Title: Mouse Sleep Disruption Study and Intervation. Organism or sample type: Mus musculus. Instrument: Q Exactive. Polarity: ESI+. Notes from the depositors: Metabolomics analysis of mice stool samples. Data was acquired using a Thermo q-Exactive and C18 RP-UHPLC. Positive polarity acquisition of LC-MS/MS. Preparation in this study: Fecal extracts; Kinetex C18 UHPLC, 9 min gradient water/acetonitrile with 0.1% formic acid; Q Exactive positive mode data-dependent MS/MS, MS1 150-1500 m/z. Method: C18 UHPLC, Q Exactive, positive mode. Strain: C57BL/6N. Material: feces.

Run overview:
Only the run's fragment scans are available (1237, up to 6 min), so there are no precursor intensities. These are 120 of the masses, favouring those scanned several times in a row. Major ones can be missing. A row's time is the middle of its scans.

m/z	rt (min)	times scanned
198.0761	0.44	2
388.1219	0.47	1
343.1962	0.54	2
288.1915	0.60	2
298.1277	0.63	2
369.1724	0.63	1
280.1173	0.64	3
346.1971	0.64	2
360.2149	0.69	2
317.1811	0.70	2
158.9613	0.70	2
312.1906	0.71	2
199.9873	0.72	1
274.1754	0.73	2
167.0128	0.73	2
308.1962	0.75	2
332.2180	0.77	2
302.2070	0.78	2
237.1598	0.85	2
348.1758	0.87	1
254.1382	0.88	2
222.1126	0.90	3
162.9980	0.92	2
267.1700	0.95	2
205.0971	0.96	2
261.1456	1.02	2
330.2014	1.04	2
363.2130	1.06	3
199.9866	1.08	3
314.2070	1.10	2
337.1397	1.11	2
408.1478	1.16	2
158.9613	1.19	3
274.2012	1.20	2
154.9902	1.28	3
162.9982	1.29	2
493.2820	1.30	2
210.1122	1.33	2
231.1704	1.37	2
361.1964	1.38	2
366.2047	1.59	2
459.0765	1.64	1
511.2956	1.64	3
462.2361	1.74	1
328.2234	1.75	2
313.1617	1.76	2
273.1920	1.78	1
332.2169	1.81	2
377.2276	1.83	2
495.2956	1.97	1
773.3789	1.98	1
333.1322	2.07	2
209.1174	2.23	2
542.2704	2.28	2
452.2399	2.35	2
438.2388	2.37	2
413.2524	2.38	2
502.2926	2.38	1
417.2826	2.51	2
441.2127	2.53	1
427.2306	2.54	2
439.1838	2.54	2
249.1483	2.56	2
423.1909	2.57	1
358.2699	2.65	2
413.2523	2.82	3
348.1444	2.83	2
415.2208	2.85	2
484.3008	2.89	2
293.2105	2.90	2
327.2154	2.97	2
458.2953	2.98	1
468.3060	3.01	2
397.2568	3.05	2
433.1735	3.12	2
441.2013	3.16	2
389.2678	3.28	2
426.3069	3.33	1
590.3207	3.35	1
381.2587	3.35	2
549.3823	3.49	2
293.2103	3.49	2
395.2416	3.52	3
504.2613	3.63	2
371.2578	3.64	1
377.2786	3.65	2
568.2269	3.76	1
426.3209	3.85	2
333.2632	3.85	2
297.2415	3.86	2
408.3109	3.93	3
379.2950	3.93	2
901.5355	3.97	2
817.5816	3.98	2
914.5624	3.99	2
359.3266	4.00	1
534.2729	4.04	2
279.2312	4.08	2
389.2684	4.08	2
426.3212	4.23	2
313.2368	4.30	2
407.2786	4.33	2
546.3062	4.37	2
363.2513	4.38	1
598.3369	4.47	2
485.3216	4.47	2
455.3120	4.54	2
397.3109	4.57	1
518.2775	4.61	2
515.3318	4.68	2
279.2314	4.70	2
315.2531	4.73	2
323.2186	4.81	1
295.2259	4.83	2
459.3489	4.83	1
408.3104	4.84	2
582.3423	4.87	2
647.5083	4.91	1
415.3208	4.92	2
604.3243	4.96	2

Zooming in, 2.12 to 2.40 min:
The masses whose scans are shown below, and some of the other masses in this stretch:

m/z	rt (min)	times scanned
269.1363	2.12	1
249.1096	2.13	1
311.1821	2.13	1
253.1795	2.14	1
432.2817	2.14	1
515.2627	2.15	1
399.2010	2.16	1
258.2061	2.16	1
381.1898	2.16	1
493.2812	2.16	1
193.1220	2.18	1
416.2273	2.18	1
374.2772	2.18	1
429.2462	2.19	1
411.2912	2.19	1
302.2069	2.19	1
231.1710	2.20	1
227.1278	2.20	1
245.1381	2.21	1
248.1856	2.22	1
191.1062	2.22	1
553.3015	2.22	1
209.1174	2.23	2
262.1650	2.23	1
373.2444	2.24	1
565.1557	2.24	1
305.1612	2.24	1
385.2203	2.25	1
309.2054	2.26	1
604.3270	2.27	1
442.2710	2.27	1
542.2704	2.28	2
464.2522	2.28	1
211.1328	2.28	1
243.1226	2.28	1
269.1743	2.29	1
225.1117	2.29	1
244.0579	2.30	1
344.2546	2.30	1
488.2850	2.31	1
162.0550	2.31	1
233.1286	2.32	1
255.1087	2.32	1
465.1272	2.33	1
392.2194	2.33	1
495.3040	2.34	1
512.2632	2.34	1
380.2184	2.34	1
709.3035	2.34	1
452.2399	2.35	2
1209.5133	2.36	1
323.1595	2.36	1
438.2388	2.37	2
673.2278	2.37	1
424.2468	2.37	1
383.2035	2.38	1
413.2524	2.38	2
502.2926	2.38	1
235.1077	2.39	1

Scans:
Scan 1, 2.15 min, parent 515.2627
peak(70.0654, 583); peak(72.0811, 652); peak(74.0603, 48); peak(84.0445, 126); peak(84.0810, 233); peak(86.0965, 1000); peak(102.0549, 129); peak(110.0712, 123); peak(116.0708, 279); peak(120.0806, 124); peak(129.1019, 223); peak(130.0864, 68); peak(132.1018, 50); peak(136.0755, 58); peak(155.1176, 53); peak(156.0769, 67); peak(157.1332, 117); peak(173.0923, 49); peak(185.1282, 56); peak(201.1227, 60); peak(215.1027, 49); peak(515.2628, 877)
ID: Likely formula C28H36N4O4 ([M+Na]+, ion C28H36N4NaO4+). This ion alone may not settle the call. Estimated probability 0.81.
Peak assignments:
- 70.0654 C4H8N+
- 72.0811 C4H10N+
- 74.0603 C3H8NO+
- 84.0445 C4H6NO+
- 84.0810 C5H10N+
- 86.0965 C5H12N+
- 102.0549 C4H8NO2+
- 110.0712 C5H8N3+
- 116.0708 C5H10NO2+
- 120.0806 C8H10N+
- 129.1019 C6H13N2O+
- 130.0864 C6H12NO2+
- 132.1018 C6H14NO2+
- 136.0755 C8H10NO+
- 155.1176 C8H15N2O+
- 156.0769 C6H10N3O2+
- 157.1332 C8H17N2O+
- 173.0923 C7H13N2O3+
- 185.1282 C9H17N2O2+
- 201.1227 C9H17N2O3+
- 215.1027 C9H15N2O4+
- 515.2628 C28H36N4NaO4+ (precursor)

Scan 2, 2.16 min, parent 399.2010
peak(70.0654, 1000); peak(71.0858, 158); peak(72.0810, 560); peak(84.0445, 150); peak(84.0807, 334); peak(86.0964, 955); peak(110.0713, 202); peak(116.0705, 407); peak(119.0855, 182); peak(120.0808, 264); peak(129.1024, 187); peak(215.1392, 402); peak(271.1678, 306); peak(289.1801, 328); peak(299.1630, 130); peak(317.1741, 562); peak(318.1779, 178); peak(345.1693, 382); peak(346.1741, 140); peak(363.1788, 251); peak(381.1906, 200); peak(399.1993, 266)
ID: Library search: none. No formula scored well. Mass differences fit H2O to 381.1906, 2 H2O to 363.1788, 3 H2O to 345.1693. By mass alone: 129.1024 C6H13N2O+, 120.0808 C8H10N+, 119.0855 C9H11+, 116.0705 C5H10NO2+, 86.0964 C5H12N+, 84.0807 C5H10N+, 84.0445 C4H6NO+, 72.0810 C4H10N+, 71.0858 C5H11+, 70.0654 C4H8N+. Often a marker: 120.0808 (phenylalanine immonium), 86.0964 (leucine or isoleucine immonium), 84.0807 (lysine or pipecolate immonium); isomers are possible.

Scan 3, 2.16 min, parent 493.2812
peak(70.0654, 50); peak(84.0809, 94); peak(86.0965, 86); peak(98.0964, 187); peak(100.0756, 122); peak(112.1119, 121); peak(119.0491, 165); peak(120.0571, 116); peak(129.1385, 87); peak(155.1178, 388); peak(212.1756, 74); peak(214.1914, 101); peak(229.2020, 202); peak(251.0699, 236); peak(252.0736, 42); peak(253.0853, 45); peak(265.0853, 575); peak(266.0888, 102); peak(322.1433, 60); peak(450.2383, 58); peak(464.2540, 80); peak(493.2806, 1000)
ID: Appears at about the same time as scan 1, and together they fit one molecule, C28H36N4O4, as [M+Na]+ there and [M+H]+ here. Tentatively O=C1C2c3cc(ccc3OC2c2ccc(O)cc2)C2CC(O)=NCCCN1CCCCNCCCN2 or a related isomer (C28H36N4O4, [M+H]+). Estimated probability 0.51. Likely class: 2-arylbenzofuran flavonoids.
Candidates for C28H36N4O4 [M+H]+, with the chance of each:
- O=C1C2c3cc(ccc3OC2c2ccc(O)cc2)C2CC(O)=NCCCN1CCCCNCCCN2: 0.35
- O=C1CC2NCCCNCCCCN(CCCN1)C(=O)C=Cc1ccc(O)c(c1)Oc1ccc2cc1: 0.12
- O=C1CC2NCCCNCCCCN(CCCN1)C(=O)C1c3c(cccc32)OC1c1ccc(O)cc1: 0.11
- O=C1CC2NCCCCNCCCN(CCCN1)C(=O)C1c3cc2ccc3OC1c1ccc(O)cc1: 0.06
- something else: 0.36
Peak assignments:
- 70.0654 C4H8N+
- 84.0809 C5H10N+
- 86.0965 C5H12N+
- 98.0964 C6H12N+
- 100.0756 C5H10NO+
- 112.1119 C7H14N+
- 119.0491 C8H7O+
- 120.0571 C8H8O+•
- 129.1385 C7H17N2+
- 155.1178 C8H15N2O+
- 212.1756 C11H22N3O+
- 214.1914 C11H24N3O+
- 229.2020 C11H25N4O+
- 251.0699 C16H11O3+
- 253.0853 C16H13O3+
- 265.0853 C17H13O3+
- 322.1433 C20H20NO3+
- 450.2383 C26H32N3O4+ loss of C2H5N
- 464.2540 C27H34N3O4+ loss of CH3N
- 493.2806 C28H37N4O4+ (precursor)

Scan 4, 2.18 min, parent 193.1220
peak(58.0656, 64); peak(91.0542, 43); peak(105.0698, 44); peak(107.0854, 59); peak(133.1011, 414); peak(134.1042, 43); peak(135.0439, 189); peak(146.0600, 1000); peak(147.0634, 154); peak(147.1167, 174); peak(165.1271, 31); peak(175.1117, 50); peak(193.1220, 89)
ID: Composition C12H17O2+; not identified further. Some main peaks are unassigned, so the spectrum may be mixed.

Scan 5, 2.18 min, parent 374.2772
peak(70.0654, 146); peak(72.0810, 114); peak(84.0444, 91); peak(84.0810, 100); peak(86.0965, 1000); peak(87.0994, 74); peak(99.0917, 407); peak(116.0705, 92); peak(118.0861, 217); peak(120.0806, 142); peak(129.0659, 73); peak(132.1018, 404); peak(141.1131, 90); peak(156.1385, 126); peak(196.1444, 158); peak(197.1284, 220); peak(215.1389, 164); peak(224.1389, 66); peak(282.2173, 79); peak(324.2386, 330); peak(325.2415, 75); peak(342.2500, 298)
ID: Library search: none. No formula scored well. Mass differences fit CH4O to 342.2500. By mass alone: 156.1385 C9H18NO+, 141.1131 C6H13N4+, 129.0659 C5H9N2O2+, 120.0806 C8H10N+, 118.0861 C5H12NO2+, 116.0705 C5H10NO2+, 99.0917 C5H11N2+, 86.0965 C5H12N+, 84.0810 C5H10N+, 84.0444 C4H6NO+, 72.0810 C4H10N+, 70.0654 C4H8N+. Often a marker: 86.0965 (leucine or isoleucine immonium); isomers are possible.

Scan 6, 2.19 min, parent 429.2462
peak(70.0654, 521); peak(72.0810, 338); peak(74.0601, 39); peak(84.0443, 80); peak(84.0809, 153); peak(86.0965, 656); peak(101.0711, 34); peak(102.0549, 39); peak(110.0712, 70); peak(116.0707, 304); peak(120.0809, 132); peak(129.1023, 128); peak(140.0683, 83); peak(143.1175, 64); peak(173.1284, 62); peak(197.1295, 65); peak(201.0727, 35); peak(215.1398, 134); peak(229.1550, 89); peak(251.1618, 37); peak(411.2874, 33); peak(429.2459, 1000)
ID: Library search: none. Formula candidates: C18H33N6O6+, score 0.14. By mass alone: 129.1023 C6H13N2O+, 120.0809 C8H10N+, 116.0707 C5H10NO2+, 102.0549 C4H8NO2+, 101.0711 C4H9N2O+, 86.0965 C5H12N+, 84.0809 C5H10N+, 84.0443 C4H6NO+, 74.0601 C3H8NO+, 72.0810 C4H10N+, 70.0654 C4H8N+. Often a marker: 120.0809 (phenylalanine immonium), 84.0809 (lysine or pipecolate immonium), 70.0654 (proline immonium); isomers are possible.

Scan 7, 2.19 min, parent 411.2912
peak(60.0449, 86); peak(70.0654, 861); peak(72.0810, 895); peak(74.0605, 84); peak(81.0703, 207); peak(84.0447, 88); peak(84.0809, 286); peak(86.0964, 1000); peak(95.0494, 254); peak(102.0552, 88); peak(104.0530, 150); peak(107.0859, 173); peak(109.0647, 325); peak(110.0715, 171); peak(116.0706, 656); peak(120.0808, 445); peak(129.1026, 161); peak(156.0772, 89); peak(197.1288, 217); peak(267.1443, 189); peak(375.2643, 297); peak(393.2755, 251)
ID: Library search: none. No formula scored well. By mass alone: 129.1026 C6H13N2O+, 120.0808 C8H10N+, 116.0706 C5H10NO2+, 107.0859 C8H11+, 102.0552 C4H8NO2+, 95.0494 C6H7O+, 86.0964 C5H12N+, 84.0809 C5H10N+, 84.0447 C4H6NO+, 81.0703 C6H9+, 74.0605 C3H8NO+, 72.0810 C4H10N+, 70.0654 C4H8N+, 60.0449 C2H6NO+. Often a marker: 120.0808 (phenylalanine immonium), 84.0809 (lysine or pipecolate immonium), 70.0654 (proline immonium); isomers are possible.

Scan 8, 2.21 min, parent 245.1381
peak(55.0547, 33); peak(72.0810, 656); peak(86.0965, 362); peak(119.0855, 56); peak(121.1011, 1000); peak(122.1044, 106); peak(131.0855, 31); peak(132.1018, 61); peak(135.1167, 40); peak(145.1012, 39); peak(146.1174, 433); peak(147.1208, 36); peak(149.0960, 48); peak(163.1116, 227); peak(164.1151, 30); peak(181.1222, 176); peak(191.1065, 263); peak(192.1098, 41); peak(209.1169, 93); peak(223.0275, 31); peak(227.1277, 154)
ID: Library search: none. No formula scored well. Mass differences fit H2O to 227.1277, 3 H2O to 191.1065, CH2O2 + H2O to 181.1222. By mass alone: 121.1011 C9H13+, 86.0965 C5H12N+, 72.0810 C4H10N+. Often a marker: 86.0965 (leucine or isoleucine immonium); isomers are possible.

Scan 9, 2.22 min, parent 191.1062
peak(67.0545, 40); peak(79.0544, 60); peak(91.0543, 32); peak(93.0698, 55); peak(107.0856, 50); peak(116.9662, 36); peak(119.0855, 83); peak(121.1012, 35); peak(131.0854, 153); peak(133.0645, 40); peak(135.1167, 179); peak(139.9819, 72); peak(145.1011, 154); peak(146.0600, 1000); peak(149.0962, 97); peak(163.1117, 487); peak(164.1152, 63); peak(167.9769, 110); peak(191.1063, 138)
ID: Composition C12H15O2+; not identified further.

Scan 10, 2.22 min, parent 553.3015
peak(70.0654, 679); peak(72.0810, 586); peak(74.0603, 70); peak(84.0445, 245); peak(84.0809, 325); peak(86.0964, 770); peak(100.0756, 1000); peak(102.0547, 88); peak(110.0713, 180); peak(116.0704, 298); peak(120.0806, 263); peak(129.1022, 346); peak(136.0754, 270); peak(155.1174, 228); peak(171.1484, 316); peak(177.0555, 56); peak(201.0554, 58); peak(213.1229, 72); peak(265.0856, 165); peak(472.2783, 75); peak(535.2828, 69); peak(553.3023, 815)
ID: Tentative composition C30H41N4O6+. This ion alone may not settle the call. Estimated probability 0.52.
Peak assignments:
- 70.0654 C4H8N+
- 72.0810 C4H10N+
- 74.0603 C3H8NO+
- 84.0445 C4H6NO+
- 84.0809 C5H10N+
- 86.0964 C5H12N+
- 100.0756 C5H10NO+
- 102.0547 C4H8NO2+
- 110.0713 C5H8N3+
- 116.0704 C5H10NO2+
- 120.0806 C8H10N+
- 129.1022 C6H13N2O+
- 136.0754 C8H10NO+
- 155.1174 C8H15N2O+
- 171.1484 C9H19N2O+
- 177.0555 C10H9O3+
- 201.0554 C12H9O3+
- 213.1229 C10H17N2O3+
- 265.0856 C17H13O3+
- 472.2783 C26H38N3O5+ loss of C4H3NO
- 553.3023 C30H41N4O6+ (precursor)

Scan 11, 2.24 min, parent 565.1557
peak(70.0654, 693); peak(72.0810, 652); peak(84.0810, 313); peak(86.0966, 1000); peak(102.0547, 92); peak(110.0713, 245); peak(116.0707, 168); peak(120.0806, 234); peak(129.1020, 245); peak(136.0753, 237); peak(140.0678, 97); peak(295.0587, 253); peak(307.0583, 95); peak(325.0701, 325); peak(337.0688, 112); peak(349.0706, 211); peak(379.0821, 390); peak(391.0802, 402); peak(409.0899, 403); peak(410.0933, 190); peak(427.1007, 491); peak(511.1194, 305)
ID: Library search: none. No formula scored well. By mass alone: 120.0806 C8H10N+, 116.0707 C5H10NO2+, 102.0547 C4H8NO2+, 86.0966 C5H12N+, 84.0810 C5H10N+, 72.0810 C4H10N+, 70.0654 C4H8N+. Often a marker: 120.0806 (phenylalanine immonium), 86.0966 (leucine or isoleucine immonium), 84.0810 (lysine or pipecolate immonium); isomers are possible.

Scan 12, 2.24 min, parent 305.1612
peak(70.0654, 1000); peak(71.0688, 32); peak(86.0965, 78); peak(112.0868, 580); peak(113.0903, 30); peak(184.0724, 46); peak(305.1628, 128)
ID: Tentative composition C15H21N4O3+. Estimated probability 0.54.
Candidates for C15H20N4O3 [M+H]+, with the chance of each:
- COc1cc(C=CC(=O)NC2CCCN2C(=N)N)ccc1O (in silico): 0.13
- something else: 0.87
Peak assignments:
- 70.0654 C4H8N+
- 86.0965 C5H12N+
- 112.0868 C5H10N3+
- 305.1628 C15H21N4O3+ (precursor)

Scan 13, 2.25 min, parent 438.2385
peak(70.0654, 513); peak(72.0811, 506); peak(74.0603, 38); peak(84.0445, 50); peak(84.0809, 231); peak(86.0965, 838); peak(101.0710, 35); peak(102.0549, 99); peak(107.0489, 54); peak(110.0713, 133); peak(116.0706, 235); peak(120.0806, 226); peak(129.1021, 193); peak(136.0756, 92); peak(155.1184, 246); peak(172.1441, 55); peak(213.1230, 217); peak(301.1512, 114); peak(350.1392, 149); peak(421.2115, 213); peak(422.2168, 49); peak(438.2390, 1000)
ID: Tentatively Lunarine, O=C1CCC23C=CC(=O)NCCCCNCCCNC(=O)C=Cc4ccc(c2c4)OC3C1 or a related isomer (C25H31N3O4, [M+H]+). This scan alone may not settle the call. Estimated probability 0.61.
Candidates for C25H31N3O4 [M+H]+, with the chance of each:
- Lunarine, O=C1CCC23C=CC(=O)NCCCCNCCCNC(=O)C=Cc4ccc(c2c4)OC3C1: 0.30
- O=C1CCC23C=CC(=O)NCCCNCCCCNC(=O)C=Cc4ccc(c2c4)OC3C1: 0.09
- something else: 0.61
Peak assignments:
- 70.0654 C4H8N+
- 72.0811 C4H10N+
- 74.0603 C3H8NO+
- 84.0445 C4H6NO+
- 84.0809 C5H10N+
- 86.0965 C5H12N+
- 101.0710 C4H9N2O+
- 102.0549 C4H8NO2+
- 107.0489 C7H7O+
- 110.0713 C5H8N3+
- 116.0706 C5H10NO2+
- 120.0806 C8H10N+
- 129.1021 C6H13N2O+
- 136.0756 C8H10NO+
- 155.1184 C8H15N2O+
- 172.1441 C8H18N3O+
- 213.1230 C10H17N2O3+
- 350.1392 C21H20NO4+ loss of C4H12N2
- 421.2115 C25H29N2O4+ loss of NH3
- 438.2390 C25H32N3O4+ (precursor)

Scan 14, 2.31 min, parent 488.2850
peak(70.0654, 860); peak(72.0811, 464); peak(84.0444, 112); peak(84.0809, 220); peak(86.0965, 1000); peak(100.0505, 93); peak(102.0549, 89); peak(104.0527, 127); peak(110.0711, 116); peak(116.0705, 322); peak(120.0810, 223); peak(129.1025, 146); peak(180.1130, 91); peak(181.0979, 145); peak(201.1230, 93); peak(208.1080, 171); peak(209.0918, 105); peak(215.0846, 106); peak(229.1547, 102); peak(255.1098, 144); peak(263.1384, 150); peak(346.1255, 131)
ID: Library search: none. No formula scored well. By mass alone: 129.1025 C6H13N2O+, 120.0810 C8H10N+, 116.0705 C5H10NO2+, 110.0711 C5H8N3+, 102.0549 C4H8NO2+, 86.0965 C5H12N+, 84.0809 C5H10N+, 84.0444 C4H6NO+, 72.0811 C4H10N+, 70.0654 C4H8N+. Often a marker: 120.0810 (phenylalanine immonium), 86.0965 (leucine or isoleucine immonium), 84.0809 (lysine or pipecolate immonium); isomers are possible.

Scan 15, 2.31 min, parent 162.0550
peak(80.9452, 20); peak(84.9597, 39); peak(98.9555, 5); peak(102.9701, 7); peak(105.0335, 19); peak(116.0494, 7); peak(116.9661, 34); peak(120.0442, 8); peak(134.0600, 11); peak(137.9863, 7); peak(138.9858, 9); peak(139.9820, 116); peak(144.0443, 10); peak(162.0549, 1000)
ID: Tentative composition C9H8NO2+. Possibly formed in the source.

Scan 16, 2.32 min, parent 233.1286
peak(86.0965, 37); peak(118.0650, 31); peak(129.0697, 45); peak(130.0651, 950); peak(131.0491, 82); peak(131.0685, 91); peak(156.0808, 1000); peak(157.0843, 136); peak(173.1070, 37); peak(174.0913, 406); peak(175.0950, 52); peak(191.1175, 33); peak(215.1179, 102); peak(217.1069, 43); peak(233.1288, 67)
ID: Tentatively N-acetyl-l-tryptophanol, CC(=O)NC(CO)Cc1c[nH]c2ccccc12 (C13H16N2O2, [M+H]+). Estimated probability 0.62. Likely class: Indoles and derivatives.
Candidates for C13H16N2O2 [M+H]+, with the chance of each:
- N-acetyl-l-tryptophanol, CC(=O)NC(CO)Cc1c[nH]c2ccccc12: 0.62
- something else: 0.38
Peak assignments:
- 129.0697 C10H9+
- 130.0651 C9H8N+
- 131.0491 C9H7O+
- 156.0808 C11H10N+ loss of C2H7NO2
- 174.0913 C11H12NO+ loss of C2H5NO
- 215.1179 C13H15N2O+ loss of H2O
- 233.1288 C13H17N2O2+ (precursor)

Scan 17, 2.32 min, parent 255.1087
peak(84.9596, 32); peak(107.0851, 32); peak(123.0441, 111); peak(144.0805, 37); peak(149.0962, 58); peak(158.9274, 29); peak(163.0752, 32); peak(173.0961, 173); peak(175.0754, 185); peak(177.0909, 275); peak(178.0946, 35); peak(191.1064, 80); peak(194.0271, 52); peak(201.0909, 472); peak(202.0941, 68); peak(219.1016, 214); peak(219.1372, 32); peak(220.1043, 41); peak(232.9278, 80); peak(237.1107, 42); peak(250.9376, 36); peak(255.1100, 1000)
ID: Likely formula C13H16N2O2 ([M+Na]+, ion C13H16N2NaO2+). This ion alone may not settle the call. Estimated probability 0.82.
Peak assignments:
- 107.0851 C8H11+
- 123.0441 C7H7O2+
- 144.0805 C10H10N+
- 149.0962 C10H13O+
- 163.0752 C10H11O2+ loss of C3H5N2Na
- 173.0961 C12H13O+ loss of CH3N2NaO
- 175.0754 C11H11O2+ loss of C2H5N2Na
- 177.0909 C11H13O2+ loss of C2H3N2Na
- 191.1064 C12H15O2+ loss of CHN2Na
- 201.0909 C13H13O2+ loss of H3N2Na
- 255.1100 C13H16N2NaO2+ (precursor)

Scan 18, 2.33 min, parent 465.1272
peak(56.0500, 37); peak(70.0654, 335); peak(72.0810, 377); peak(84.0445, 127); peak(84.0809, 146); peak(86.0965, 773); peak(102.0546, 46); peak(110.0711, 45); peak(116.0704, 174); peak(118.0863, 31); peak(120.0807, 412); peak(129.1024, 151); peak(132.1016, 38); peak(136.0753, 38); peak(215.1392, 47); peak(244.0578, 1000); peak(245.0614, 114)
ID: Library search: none. No formula scored well. By mass alone: 129.1024 C6H13N2O+, 120.0807 C8H10N+, 116.0704 C5H10NO2+, 86.0965 C5H12N+, 84.0809 C5H10N+, 84.0445 C4H6NO+, 72.0810 C4H10N+, 70.0654 C4H8N+. Often a marker: 120.0807 (phenylalanine immonium), 86.0965 (leucine or isoleucine immonium), 70.0654 (proline immonium); isomers are possible.

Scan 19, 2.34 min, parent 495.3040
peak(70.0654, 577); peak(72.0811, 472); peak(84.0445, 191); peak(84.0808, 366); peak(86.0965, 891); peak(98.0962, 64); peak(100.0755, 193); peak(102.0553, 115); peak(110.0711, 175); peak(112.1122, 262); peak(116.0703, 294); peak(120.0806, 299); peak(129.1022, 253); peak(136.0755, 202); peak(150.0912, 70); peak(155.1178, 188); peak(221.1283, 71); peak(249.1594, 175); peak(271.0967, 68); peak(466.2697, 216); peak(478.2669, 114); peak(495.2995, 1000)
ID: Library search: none. No formula scored well. By mass alone: 120.0806 C8H10N+, 116.0703 C5H10NO2+, 112.1122 C7H14N+, 110.0711 C5H8N3+, 102.0553 C4H8NO2+, 98.0962 C6H12N+, 86.0965 C5H12N+, 84.0808 C5H10N+, 84.0445 C4H6NO+, 72.0811 C4H10N+, 70.0654 C4H8N+. Often a marker: 120.0806 (phenylalanine immonium), 110.0711 (histidine immonium), 86.0965 (leucine or isoleucine immonium); isomers are possible.

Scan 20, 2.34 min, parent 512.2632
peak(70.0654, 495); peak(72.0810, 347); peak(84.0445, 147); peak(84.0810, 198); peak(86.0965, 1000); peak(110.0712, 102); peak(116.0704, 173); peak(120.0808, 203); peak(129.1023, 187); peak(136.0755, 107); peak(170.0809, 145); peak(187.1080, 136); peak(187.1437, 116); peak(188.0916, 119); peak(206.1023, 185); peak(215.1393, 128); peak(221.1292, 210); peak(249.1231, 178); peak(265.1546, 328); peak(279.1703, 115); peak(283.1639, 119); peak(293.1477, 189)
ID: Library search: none. No formula scored well. By mass alone: 129.1023 C6H13N2O+, 120.0808 C8H10N+, 116.0704 C5H10NO2+, 86.0965 C5H12N+, 84.0810 C5H10N+, 84.0445 C4H6NO+, 72.0810 C4H10N+, 70.0654 C4H8N+. Often a marker: 120.0808 (phenylalanine immonium), 86.0965 (leucine or isoleucine immonium), 84.0810 (lysine or pipecolate immonium); isomers are possible.

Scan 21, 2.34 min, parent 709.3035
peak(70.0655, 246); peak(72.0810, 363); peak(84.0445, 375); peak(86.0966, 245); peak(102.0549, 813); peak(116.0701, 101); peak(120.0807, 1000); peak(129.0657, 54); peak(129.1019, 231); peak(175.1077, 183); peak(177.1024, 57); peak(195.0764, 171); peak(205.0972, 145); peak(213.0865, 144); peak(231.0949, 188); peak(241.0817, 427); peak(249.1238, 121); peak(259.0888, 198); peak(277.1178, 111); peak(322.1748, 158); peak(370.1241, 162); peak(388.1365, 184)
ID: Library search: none. No formula scored well. By mass alone: 129.0657 C5H9N2O2+, 120.0807 C8H10N+, 116.0701 C5H10NO2+, 102.0549 C4H8NO2+, 86.0966 C5H12N+, 84.0445 C4H6NO+, 72.0810 C4H10N+, 70.0655 C4H8N+. Often a marker: 120.0807 (phenylalanine immonium), 86.0966 (leucine or isoleucine immonium), 84.0445 (glutamate or glutamine fragment); isomers are possible.

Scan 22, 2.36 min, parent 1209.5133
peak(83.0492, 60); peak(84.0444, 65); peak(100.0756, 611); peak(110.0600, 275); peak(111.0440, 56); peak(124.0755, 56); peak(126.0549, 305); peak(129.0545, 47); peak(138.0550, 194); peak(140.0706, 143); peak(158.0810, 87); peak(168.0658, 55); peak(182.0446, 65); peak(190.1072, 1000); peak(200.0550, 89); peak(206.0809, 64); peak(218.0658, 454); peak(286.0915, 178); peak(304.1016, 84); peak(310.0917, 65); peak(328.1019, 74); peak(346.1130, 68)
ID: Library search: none. No formula scored well. By mass alone: 168.0658 C8H10NO3+, 84.0444 C4H6NO+.

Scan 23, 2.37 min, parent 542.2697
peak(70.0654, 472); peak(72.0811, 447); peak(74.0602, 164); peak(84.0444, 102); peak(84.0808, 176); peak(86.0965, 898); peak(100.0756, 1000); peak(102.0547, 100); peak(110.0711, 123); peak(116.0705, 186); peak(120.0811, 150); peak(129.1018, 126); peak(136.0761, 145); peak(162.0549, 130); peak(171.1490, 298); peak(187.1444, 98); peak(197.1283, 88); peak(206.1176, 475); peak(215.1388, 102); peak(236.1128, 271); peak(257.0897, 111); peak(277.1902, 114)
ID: Likely formula C25H39N3O10 ([M+H]+, ion C25H40N3O10+). Estimated probability 0.82. Likely class: Carboxylic acids and derivatives. This scan alone may not settle the call.
Candidates for C25H39N3O10 [M+H]+, with the chance of each:
- CCC(C)C(NC(=O)C(NCC(=O)C(O)C(O)C(O)CO)C(C)O)C(=O)NC(Cc1ccccc1)C(=O)O (in silico): 0.14
- something else: 0.86
Peak assignments:
- 70.0654 C4H8N+
- 72.0811 C4H10N+
- 74.0602 C3H8NO+
- 84.0444 C4H6NO+
- 84.0808 C5H10N+
- 86.0965 C5H12N+
- 100.0756 C5H10NO+
- 102.0547 C4H8NO2+
- 110.0711 C5H8N3+
- 116.0705 C5H10NO2+
- 120.0811 C8H10N+
- 129.1018 C6H13N2O+
- 136.0761 C8H10NO+
- 162.0549 C9H8NO2+
- 171.1490 C9H19N2O+
- 187.1444 C9H19N2O2+
- 197.1283 C10H17N2O2+
- 206.1176 C12H16NO2+
- 215.1388 C10H19N2O3+
- 236.1128 C9H18NO6+
- 257.0897 C11H15NO6+•
- 277.1902 C16H25N2O2+

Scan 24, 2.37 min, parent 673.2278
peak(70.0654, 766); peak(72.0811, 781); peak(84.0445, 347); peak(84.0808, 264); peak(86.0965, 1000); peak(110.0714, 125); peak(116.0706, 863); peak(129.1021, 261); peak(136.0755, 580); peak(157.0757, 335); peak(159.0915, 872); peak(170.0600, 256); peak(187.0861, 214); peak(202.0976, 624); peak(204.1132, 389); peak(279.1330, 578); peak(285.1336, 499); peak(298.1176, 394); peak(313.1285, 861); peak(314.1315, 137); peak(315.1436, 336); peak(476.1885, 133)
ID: Likely formula C30H36N6O10S ([M+H]+, ion C30H37N6O10S+). Estimated probability 0.78.
Peak assignments:
- 70.0654 C4H8N+
- 72.0811 C4H10N+
- 84.0445 C4H6NO+
- 84.0808 C5H10N+
- 86.0965 C5H12N+
- 110.0714 C5H8N3+
- 116.0706 C5H10NO2+
- 129.1021 C6H13N2O+
- 136.0755 C8H10NO+
- 157.0757 C10H9N2+
- 159.0915 C10H11N2+
- 187.0861 C11H11N2O+
- 202.0976 C11H12N3O+
- 204.1132 C11H14N3O+
- 279.1330 C14H19N2O4+

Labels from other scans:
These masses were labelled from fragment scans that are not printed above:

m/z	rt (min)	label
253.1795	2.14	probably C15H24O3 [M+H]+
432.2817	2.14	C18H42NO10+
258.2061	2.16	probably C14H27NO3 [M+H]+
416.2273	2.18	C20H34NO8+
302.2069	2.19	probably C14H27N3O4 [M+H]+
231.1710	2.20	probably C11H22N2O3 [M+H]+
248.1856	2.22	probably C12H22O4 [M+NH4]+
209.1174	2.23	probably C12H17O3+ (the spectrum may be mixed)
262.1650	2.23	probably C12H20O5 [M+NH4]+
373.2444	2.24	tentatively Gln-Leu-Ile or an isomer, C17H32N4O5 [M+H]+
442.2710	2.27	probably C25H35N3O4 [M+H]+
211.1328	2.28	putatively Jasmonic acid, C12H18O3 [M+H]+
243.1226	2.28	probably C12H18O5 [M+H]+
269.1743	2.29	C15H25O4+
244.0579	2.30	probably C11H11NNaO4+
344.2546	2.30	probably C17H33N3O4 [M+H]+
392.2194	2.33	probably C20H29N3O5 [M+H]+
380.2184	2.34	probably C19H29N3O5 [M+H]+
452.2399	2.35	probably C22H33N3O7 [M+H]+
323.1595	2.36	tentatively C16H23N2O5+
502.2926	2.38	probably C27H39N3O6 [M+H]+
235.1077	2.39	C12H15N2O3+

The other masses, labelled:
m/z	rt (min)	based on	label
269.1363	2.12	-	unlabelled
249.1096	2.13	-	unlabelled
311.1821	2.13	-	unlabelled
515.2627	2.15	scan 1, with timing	probably [M+Na]+ of the molecule that gives 493.2812 (C28H36N4O4)
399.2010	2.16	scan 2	unlabelled
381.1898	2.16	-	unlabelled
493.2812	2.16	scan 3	tentatively O=C1C2c3cc(ccc3OC2c2ccc(O)cc2)C2CC(O)=NCCCN1CCCCNCCCN2 or an isomer, C28H36N4O4 [M+H]+
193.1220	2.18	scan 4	probably C12H17O2+ (the spectrum may be mixed)
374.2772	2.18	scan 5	unlabelled
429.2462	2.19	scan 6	unlabelled
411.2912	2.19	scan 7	unlabelled
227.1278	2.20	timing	probably [M+H-H2O]+ of the molecule that gives 262.1650 (C12H20O5)
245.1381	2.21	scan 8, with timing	probably [M+H]+ of the molecule that gives 262.1650 (C12H20O5)
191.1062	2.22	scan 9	probably C12H15O2+
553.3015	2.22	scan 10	tentatively C30H41N4O6+
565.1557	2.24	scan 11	unlabelled
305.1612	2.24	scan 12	tentatively C15H21N4O3+
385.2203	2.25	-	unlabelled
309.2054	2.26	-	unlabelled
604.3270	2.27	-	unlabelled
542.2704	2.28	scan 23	probably C25H39N3O10 [M+H]+
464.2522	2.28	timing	probably [M+Na]+ of the molecule that gives 442.2710 (C25H35N3O4)
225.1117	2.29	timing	probably [M+H-H2O]+ of the molecule that gives 243.1226 (C12H18O5)
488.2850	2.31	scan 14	unlabelled
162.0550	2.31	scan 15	tentatively C9H8NO2+
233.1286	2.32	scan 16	tentatively N-acetyl-l-tryptophanol, C13H16N2O2 [M+H]+
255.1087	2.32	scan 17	probably C13H16N2O2 [M+Na]+
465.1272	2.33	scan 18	unlabelled
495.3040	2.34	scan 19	unlabelled
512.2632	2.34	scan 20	unlabelled
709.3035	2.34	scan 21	unlabelled
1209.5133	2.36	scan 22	unlabelled
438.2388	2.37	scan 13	tentatively Lunarine or an isomer, C25H31N3O4 [M+H]+
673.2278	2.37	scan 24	probably C30H36N6O10S [M+H]+
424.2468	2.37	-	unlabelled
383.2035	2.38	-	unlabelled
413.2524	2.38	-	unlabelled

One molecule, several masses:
- At 2.16 min, 2 masses probably come from one molecule, tentatively O=C1C2c3cc(ccc3OC2c2ccc(O)cc2)C2CC(O)=NCCCN1CCCCNCCCN2 or an isomer (C28H36N4O4): 493.2812 [M+H]+ and 515.2627 [M+Na]+.
- At 2.23 min, 3 masses probably come from one molecule, C12H20O5: 262.1650 [M+NH4]+, 245.1381 [M+H]+ and 227.1278 [M+H-H2O]+.
- At 2.27 min, 2 masses probably come from one molecule, C25H35N3O4: 442.2710 [M+H]+ and 464.2522 [M+Na]+.
- At 2.28 min, 2 masses probably come from one molecule, C12H18O5: 243.1226 [M+H]+ and 225.1117 [M+H-H2O]+.